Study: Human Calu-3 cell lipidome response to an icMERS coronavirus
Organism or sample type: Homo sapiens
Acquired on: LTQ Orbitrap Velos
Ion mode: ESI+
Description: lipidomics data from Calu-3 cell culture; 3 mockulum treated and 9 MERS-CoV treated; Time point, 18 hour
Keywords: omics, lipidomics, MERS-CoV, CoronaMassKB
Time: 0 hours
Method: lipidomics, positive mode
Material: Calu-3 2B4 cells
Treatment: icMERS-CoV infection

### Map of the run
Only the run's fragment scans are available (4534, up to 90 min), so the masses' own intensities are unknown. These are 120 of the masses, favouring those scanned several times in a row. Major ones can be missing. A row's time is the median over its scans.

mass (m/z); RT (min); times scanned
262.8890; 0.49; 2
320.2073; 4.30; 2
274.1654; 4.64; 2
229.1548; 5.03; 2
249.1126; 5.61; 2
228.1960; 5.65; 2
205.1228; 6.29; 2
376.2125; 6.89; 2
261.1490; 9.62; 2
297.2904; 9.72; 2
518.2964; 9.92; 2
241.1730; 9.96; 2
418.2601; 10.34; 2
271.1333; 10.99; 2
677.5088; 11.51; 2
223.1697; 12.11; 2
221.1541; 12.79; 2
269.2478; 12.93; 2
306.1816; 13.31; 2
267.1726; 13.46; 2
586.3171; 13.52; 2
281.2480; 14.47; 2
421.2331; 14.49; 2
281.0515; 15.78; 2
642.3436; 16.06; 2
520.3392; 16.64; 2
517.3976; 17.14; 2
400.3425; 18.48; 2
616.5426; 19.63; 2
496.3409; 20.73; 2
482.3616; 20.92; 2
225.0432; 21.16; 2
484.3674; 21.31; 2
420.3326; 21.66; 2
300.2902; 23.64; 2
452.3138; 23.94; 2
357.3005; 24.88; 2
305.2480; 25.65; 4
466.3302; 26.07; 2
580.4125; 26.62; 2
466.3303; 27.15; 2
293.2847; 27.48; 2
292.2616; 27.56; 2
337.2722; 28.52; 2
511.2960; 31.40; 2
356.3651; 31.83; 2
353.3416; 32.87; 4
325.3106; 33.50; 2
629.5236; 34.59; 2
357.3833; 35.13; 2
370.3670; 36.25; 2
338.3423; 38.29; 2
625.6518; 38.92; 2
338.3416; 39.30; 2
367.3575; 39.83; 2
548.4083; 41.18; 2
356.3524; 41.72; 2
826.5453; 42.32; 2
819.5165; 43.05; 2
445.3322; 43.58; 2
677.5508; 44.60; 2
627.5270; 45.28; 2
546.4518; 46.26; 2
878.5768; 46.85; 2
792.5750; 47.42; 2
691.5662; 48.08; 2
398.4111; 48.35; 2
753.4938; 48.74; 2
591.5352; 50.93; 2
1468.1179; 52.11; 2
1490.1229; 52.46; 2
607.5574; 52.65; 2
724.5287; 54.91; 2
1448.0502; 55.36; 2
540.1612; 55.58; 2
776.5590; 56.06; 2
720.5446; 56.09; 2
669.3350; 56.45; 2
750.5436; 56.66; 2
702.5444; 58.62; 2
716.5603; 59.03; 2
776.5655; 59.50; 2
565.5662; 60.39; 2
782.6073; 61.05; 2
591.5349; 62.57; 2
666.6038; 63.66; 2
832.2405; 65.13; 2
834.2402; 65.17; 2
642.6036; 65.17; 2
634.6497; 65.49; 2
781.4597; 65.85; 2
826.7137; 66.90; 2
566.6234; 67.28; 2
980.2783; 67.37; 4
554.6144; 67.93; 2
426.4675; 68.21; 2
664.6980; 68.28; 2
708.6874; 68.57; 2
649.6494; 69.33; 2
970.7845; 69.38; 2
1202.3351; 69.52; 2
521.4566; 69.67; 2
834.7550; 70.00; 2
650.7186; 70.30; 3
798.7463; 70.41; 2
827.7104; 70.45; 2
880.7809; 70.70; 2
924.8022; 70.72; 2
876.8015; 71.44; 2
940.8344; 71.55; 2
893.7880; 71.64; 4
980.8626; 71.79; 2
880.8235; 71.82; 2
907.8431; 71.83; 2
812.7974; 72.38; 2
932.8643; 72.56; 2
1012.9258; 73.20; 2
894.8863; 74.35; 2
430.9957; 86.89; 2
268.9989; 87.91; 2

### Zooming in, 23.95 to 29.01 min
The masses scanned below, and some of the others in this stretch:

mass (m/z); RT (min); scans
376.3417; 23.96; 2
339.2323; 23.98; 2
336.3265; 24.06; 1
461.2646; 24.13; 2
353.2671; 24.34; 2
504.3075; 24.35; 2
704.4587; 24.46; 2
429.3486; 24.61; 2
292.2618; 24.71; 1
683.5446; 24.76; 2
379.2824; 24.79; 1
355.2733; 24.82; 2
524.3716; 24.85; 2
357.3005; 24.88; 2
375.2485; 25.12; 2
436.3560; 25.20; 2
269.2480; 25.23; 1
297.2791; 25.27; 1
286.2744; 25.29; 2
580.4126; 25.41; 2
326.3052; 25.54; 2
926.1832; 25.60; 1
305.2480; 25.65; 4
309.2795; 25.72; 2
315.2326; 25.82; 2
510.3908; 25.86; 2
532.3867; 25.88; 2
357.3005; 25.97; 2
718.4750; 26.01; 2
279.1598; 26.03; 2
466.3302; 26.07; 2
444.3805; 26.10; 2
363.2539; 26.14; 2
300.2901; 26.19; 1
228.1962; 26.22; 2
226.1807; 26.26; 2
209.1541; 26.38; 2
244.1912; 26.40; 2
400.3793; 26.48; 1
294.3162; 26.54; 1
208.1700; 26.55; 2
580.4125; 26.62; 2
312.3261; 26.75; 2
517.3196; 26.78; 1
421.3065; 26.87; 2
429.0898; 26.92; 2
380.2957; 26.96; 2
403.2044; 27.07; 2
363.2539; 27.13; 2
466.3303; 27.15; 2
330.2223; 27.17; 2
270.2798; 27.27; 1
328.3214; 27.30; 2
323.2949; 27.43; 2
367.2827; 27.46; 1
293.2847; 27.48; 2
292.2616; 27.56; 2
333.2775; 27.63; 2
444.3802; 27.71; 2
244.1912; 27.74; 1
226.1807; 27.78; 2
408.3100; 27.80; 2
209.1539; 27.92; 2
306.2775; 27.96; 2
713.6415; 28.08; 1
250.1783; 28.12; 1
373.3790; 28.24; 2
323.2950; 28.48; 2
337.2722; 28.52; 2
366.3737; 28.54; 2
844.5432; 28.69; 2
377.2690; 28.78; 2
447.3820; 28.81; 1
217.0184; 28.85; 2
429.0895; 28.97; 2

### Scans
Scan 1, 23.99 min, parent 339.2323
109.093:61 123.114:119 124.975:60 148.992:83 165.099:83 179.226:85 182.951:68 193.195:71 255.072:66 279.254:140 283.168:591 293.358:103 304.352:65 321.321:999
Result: The ion is C23H31O2+. A better scan would help confirm this. Some main peaks are unassigned, so the spectrum may be mixed.

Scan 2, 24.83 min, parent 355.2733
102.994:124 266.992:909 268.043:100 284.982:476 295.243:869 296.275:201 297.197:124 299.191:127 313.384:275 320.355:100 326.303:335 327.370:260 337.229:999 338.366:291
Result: Likely siloxane background ion. A better scan would help confirm this.

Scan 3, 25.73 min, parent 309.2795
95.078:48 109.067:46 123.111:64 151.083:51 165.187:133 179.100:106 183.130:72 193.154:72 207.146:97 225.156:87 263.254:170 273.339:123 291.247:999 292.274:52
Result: The ion is C20H37O2+. A better scan would help confirm this. Some main peaks are unassigned, so the spectrum may be mixed.

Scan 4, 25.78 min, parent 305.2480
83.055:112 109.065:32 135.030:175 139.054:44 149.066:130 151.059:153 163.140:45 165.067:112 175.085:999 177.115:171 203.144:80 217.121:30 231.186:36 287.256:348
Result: The ion is C20H33O2+. A better scan would help confirm this. Some main peaks are unassigned, so the spectrum may be mixed.

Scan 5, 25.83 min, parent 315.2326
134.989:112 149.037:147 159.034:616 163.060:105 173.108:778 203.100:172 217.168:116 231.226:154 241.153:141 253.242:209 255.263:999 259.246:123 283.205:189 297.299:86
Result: The ion is C21H31O2+. A better scan would help confirm this. Some main peaks are unassigned, so the spectrum may be mixed.

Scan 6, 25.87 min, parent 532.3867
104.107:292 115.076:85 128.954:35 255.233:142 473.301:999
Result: Low-mass fragments fit 115.076 C6H11O2+, 104.107 C5H14NO+. Often a marker: 104.107 (choline); isomers are possible. Formula candidates: C28H54NO8+, score 0.19.

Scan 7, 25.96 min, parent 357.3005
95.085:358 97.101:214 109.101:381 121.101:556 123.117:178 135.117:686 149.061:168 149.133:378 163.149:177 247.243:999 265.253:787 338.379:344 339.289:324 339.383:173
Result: Likely formula C21H40O4 ([M+H]+, ion C21H41O4+). Class: Glycerolipids.
Peak assignments: 95.085 C7H11+; 97.101 C7H13+; 109.101 C8H13+; 121.101 C9H13+; 123.117 C9H15+; 135.117 C10H15+; 149.133 C11H17+; 163.149 C12H19+; 247.243 C18H31+; 265.253 C18H33O+ loss of C3H8O3; 339.289 C21H39O3+ loss of H2O

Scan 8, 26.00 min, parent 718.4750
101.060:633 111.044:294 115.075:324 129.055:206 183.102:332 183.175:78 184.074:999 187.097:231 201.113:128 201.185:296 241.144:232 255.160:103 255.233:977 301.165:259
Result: Low-mass fragments fit 129.055 C6H9O3+, 115.075 C6H11O2+, 111.044 C6H7O2+, 101.060 C5H9O2+.

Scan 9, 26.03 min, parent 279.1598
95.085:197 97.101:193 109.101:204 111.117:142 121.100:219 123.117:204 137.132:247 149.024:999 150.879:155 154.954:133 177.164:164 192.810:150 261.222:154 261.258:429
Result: Likely formula C16H22O4 ([M+H]+, ion C16H23O4+). Class: Benzene and substituted derivatives.
Peak assignments: 95.085 C7H11+; 97.101 C7H13+; 109.101 C8H13+; 111.117 C8H15+; 123.117 C9H15+; 137.132 C10H17+; 149.024 C8H5O3+; 177.164 C13H21+

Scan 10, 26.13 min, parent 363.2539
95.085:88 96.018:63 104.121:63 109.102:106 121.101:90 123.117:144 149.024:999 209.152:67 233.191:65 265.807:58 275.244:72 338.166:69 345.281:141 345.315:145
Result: Tentatively Diheptyl phthalate, CCCCCCCOC(=O)c1ccccc1C(=O)OCCCCCCC or a related isomer (C22H34O4, [M+H]+). Class: Benzene and substituted derivatives. A better scan would help confirm this.
Structure candidates for C22H34O4 [M+H]+, most likely first: Diheptyl phthalate, CCCCCCCOC(=O)c1ccccc1C(=O)OCCCCCCC: 0.28; Diisoheptyl phthalate, CC(C)CCCCOC(=O)c1ccccc1C(=O)OCCCCC(C)C: 0.07; not listed: 0.65
Peak assignments: 95.085 C7H11+; 109.102 C8H13+; 121.101 C9H13+; 123.117 C9H15+; 149.024 C8H5O3+; 233.191 C16H25O+

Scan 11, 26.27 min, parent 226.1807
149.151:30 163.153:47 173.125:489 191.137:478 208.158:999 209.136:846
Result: The ion is C13H24NO2+. A better scan would help confirm this. Some main peaks are unassigned, so the spectrum may be mixed.

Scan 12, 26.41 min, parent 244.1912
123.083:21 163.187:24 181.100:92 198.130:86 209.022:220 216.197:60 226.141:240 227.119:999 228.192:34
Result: The ion is C13H26NO3+. A better scan would help confirm this. Some main peaks are unassigned, so the spectrum may be mixed.

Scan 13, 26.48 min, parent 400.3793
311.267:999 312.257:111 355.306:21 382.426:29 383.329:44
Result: Tentative composition C24H50NO3+. Some main peaks are unassigned, so the spectrum may be mixed.

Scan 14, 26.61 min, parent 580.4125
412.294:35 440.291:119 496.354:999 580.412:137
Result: Tentative composition C35H54N3O4+.
Peak assignments: 440.291 C26H38N3O3+; 496.354 C30H46N3O3+ loss of C5H8O; 580.412 C35H54N3O4+ (precursor)

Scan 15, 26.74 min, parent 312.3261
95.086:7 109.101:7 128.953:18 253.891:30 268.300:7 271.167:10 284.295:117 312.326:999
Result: Tentative composition C20H42NO+.
Structure candidates for C20H41NO [M+H]+, most likely first: 20-aminoicosan-2-one, CC(=O)CCCCCCCCCCCCCCCCCCN: 0.09; not listed: 0.91
Peak assignments: 95.086 C7H11+; 109.101 C8H13+; 268.300 C18H38N+ loss of C2H4O; 284.295 C18H38NO+ loss of C2H4; 312.326 C20H42NO+ (precursor)

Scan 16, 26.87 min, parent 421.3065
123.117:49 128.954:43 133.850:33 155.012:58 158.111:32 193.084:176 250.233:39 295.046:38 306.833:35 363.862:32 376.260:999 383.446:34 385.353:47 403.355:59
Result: Formula candidates: C24H41N2O4+, score 0.09.

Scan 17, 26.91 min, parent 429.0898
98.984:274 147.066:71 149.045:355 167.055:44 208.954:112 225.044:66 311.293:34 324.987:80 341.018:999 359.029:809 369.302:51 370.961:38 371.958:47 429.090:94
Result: Likely siloxane background ion.

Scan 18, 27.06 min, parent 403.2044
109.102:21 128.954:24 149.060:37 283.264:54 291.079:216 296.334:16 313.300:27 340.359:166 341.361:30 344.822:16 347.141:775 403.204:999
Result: Mass differences fit C4H8 to 347.141. Formula candidates: C23H32O4P+, score 0.38.

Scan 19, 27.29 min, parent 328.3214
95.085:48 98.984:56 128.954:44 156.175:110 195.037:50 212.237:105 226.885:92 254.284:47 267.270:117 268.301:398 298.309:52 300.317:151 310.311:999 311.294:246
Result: Tentatively NAE 18:0, CCCCCCCCCCCCCCCCCC(=O)NCCO or a related isomer (C20H41NO2, [M+H]+).
Peak assignments: 95.085 C7H11+; 156.175 C10H22N+; 212.237 C14H30N+; 254.284 C17H36N+ loss of C3H6O2; 267.270 C18H35O+ loss of C2H7NO; 268.301 C18H38N+ loss of C2H4O2; 310.311 C20H40NO+ loss of H2O; 311.294 C20H39O2+ loss of NH3

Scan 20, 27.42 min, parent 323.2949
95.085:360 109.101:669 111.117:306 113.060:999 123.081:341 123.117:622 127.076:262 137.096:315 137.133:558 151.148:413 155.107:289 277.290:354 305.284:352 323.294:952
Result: Likely formula C21H38O2 ([M+H]+, ion C21H39O2+).
Structure candidates for C21H38O2 [M+H]+, most likely first: 3-Hexadecyl-5-methylfuran-2(5H)-one, CCCCCCCCCCCCCCCCC1=CC(C)OC1=O: 0.16; not listed: 0.84
Peak assignments: 95.085 C7H11+; 109.101 C8H13+; 111.117 C8H15+; 113.060 C6H9O2+; 123.081 C8H11O+; 123.117 C9H15+; 127.076 C7H11O2+; 137.096 C9H13O+; 137.133 C10H17+; 151.148 C11H19+; 155.107 C9H15O2+; 277.290 C20H37+ loss of CH2O2; 305.284 C21H37O+ loss of H2O; 323.294 C21H39O2+ (precursor)

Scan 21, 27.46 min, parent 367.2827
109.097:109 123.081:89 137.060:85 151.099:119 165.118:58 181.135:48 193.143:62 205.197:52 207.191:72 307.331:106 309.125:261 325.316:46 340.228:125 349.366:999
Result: Low-mass fragments fit 137.060 C8H9O2+, 123.081 C8H11O+.

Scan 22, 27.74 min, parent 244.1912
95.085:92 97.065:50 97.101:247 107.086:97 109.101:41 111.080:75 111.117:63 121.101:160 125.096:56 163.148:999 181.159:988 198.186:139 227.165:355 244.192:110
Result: The ion is C13H26NO3+.
Peak assignments: 95.085 C7H11+; 97.065 C6H9O+; 97.101 C7H13+; 107.086 C8H11+; 109.101 C8H13+; 111.080 C7H11O+; 111.117 C8H15+; 121.101 C9H13+; 125.096 C8H13O+; 163.148 C12H19+; 181.159 C12H21O+ loss of CH5NO2; 198.186 C12H24NO+ loss of CH2O2; 227.165 C13H23O3+ loss of NH3; 244.192 C13H26NO3+ (precursor)

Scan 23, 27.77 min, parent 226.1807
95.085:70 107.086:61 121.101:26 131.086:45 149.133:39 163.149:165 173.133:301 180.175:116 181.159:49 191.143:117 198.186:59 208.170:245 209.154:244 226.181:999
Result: The ion is C13H24NO2+.
Peak assignments: 95.085 C7H11+; 107.086 C8H11+; 121.101 C9H13+; 131.086 C10H11+; 149.133 C11H17+ loss of C2H7NO2; 163.149 C12H19+ loss of CH5NO2; 173.133 C13H17+ loss of 2 H2O + NH3; 180.175 C12H22N+ loss of CH2O2; 181.159 C12H21O+ loss of CH3NO; 191.143 C13H19O+ loss of H2O + NH3; 198.186 C12H24NO+ loss of CO; 208.170 C13H22NO+ loss of H2O; 209.154 C13H21O2+ loss of NH3; 226.181 C13H24NO2+ (precursor)

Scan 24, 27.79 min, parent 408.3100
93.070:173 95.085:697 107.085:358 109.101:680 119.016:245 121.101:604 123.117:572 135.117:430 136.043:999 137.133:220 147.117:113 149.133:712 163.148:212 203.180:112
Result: Tentative composition C24H42NO4+. A better scan would help confirm this.
Peak assignments: 93.070 C7H9+; 95.085 C7H11+; 107.085 C8H11+; 109.101 C8H13+; 121.101 C9H13+; 123.117 C9H15+; 135.117 C10H15+; 137.133 C10H17+; 147.117 C11H15+; 149.133 C11H17+; 163.148 C12H19+; 203.180 C15H23+

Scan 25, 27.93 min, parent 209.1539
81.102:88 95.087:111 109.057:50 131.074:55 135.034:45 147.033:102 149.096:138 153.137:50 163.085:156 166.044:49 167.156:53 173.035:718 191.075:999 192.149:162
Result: Tentative composition C13H21O2+. Some main peaks are unassigned, so the spectrum may be mixed.

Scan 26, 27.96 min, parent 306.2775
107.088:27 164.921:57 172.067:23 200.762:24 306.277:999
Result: Tentative composition C18H37NNaO+. Another ion of the same compound would help confirm this.

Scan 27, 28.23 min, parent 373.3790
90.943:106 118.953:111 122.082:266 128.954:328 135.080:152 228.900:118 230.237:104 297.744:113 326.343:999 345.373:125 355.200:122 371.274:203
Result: Low-mass fragments fit 135.080 C9H11O+, 122.082 C4H12NO3+.

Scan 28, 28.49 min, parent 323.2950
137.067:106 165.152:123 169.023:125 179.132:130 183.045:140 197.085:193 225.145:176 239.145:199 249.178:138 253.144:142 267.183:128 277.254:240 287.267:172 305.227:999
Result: The ion is C21H39O2+. A better scan would help confirm this. Some main peaks are unassigned, so the spectrum may be mixed.

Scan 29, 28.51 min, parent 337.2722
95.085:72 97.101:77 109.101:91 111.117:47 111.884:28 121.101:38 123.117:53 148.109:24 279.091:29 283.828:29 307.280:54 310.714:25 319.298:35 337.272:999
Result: Low-mass fragments fit 123.117 C9H15+, 121.101 C9H13+, 111.117 C8H15+, 109.101 C8H13+, 97.101 C7H13+, 95.085 C7H11+.

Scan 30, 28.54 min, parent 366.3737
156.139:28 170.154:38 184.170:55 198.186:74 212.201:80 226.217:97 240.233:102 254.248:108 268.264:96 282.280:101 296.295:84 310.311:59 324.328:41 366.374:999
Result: Likely formula C24H47NO ([M+H]+, ion C24H48NO+). Class: Fatty Acyls.
Peak assignments: 156.139 C9H18NO+; 170.154 C10H20NO+; 184.170 C11H22NO+; 198.186 C12H24NO+; 212.201 C13H26NO+; 226.217 C14H28NO+; 240.233 C15H30NO+; 254.248 C16H32NO+; 268.264 C17H34NO+ loss of C7H14; 282.280 C18H36NO+ loss of C6H12; 296.295 C19H38NO+ loss of C5H10; 310.311 C20H40NO+ loss of C4H8; 324.328 C21H42NO+ loss of C3H6; 366.374 C24H48NO+ (precursor)

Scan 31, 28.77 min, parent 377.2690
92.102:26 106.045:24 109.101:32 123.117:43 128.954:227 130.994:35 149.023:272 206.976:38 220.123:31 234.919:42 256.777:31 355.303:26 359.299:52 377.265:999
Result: Low-mass fragments fit 123.117 C9H15+, 109.101 C8H13+.

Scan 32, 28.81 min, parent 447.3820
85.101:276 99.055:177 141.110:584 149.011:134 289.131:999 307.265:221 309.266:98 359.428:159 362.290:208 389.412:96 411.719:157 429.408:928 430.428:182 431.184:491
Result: Low-mass fragments fit 99.055 C4H7N2O+, 85.101 C6H13+.

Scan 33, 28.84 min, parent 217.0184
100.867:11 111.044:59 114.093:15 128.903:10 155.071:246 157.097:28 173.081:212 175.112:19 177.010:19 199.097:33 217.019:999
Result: Unassigned.

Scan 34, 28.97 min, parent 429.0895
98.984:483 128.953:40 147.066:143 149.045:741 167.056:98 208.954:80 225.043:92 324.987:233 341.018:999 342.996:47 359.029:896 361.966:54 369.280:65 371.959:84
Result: Likely siloxane background ion.

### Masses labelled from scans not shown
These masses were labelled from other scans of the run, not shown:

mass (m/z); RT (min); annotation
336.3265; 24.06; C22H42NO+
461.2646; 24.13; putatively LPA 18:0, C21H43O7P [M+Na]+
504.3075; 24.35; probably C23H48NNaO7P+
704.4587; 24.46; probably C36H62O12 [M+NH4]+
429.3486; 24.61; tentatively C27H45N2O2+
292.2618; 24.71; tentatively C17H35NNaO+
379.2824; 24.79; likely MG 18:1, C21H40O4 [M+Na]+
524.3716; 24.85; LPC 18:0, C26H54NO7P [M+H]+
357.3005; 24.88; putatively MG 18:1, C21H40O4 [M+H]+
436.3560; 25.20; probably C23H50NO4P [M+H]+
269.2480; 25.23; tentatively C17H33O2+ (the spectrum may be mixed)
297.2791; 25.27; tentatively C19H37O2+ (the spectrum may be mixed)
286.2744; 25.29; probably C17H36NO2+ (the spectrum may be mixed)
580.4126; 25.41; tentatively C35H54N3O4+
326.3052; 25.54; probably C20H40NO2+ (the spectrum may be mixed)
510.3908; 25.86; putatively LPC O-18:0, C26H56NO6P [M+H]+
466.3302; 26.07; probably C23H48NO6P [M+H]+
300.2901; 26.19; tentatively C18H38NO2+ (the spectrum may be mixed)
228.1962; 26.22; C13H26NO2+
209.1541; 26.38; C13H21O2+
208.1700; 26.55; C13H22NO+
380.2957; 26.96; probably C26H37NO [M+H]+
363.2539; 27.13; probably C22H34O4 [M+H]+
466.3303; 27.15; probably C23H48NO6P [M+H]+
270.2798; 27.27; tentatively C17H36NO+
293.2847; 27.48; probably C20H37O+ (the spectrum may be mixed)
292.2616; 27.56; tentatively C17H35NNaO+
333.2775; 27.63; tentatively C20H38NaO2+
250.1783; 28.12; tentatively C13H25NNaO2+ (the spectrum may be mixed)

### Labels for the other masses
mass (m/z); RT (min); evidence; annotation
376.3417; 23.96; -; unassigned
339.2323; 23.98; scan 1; probably C23H31O2+ (the spectrum may be mixed)
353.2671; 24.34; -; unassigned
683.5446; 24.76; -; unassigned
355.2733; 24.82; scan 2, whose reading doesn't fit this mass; unassigned
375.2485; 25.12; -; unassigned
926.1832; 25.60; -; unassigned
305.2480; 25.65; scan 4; probably C20H33O2+ (the spectrum may be mixed)
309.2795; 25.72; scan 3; probably C20H37O2+ (the spectrum may be mixed)
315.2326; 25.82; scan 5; probably C21H31O2+ (the spectrum may be mixed)
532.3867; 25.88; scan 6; unassigned
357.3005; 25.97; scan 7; probably C21H40O4 [M+H]+
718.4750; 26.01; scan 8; unassigned
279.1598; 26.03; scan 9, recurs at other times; probably C16H22O4 [M+H]+ (perhaps background, or a peak's tail)
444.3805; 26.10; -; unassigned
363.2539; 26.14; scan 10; tentatively Diheptyl phthalate or an isomer, C22H34O4 [M+H]+, usually a lab contaminant
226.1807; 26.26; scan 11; probably C13H24NO2+ (the spectrum may be mixed)
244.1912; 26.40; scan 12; probably C13H26NO3+ (the spectrum may be mixed)
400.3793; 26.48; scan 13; tentatively C24H50NO3+ (the spectrum may be mixed)
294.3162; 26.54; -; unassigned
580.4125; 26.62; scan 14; tentatively C35H54N3O4+
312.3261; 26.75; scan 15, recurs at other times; tentatively C20H42NO+ (perhaps background, or a peak's tail)
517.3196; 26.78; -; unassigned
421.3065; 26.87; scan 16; unassigned
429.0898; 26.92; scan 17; probably a siloxane background ion
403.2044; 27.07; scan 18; unassigned
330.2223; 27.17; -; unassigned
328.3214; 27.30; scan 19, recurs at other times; tentatively NAE 18:0 or an isomer, C20H41NO2 [M+H]+ (perhaps background, or a peak's tail)
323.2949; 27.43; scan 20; probably C21H38O2 [M+H]+
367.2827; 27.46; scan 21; unassigned
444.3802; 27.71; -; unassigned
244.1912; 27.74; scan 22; C13H26NO3+
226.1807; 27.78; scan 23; C13H24NO2+
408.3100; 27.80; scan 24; tentatively C24H42NO4+
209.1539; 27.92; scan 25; tentatively C13H21O2+ (the spectrum may be mixed)
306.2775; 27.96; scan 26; tentatively C18H37NNaO+
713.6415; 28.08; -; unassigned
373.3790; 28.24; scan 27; unassigned
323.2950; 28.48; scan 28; probably C21H39O2+ (the spectrum may be mixed)
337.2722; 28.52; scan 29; unassigned
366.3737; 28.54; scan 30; probably C24H47NO [M+H]+
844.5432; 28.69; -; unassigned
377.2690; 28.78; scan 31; unassigned
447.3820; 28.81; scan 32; unassigned
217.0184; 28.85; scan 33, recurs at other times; unassigned (perhaps background, or a peak's tail)
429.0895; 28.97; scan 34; probably a siloxane background ion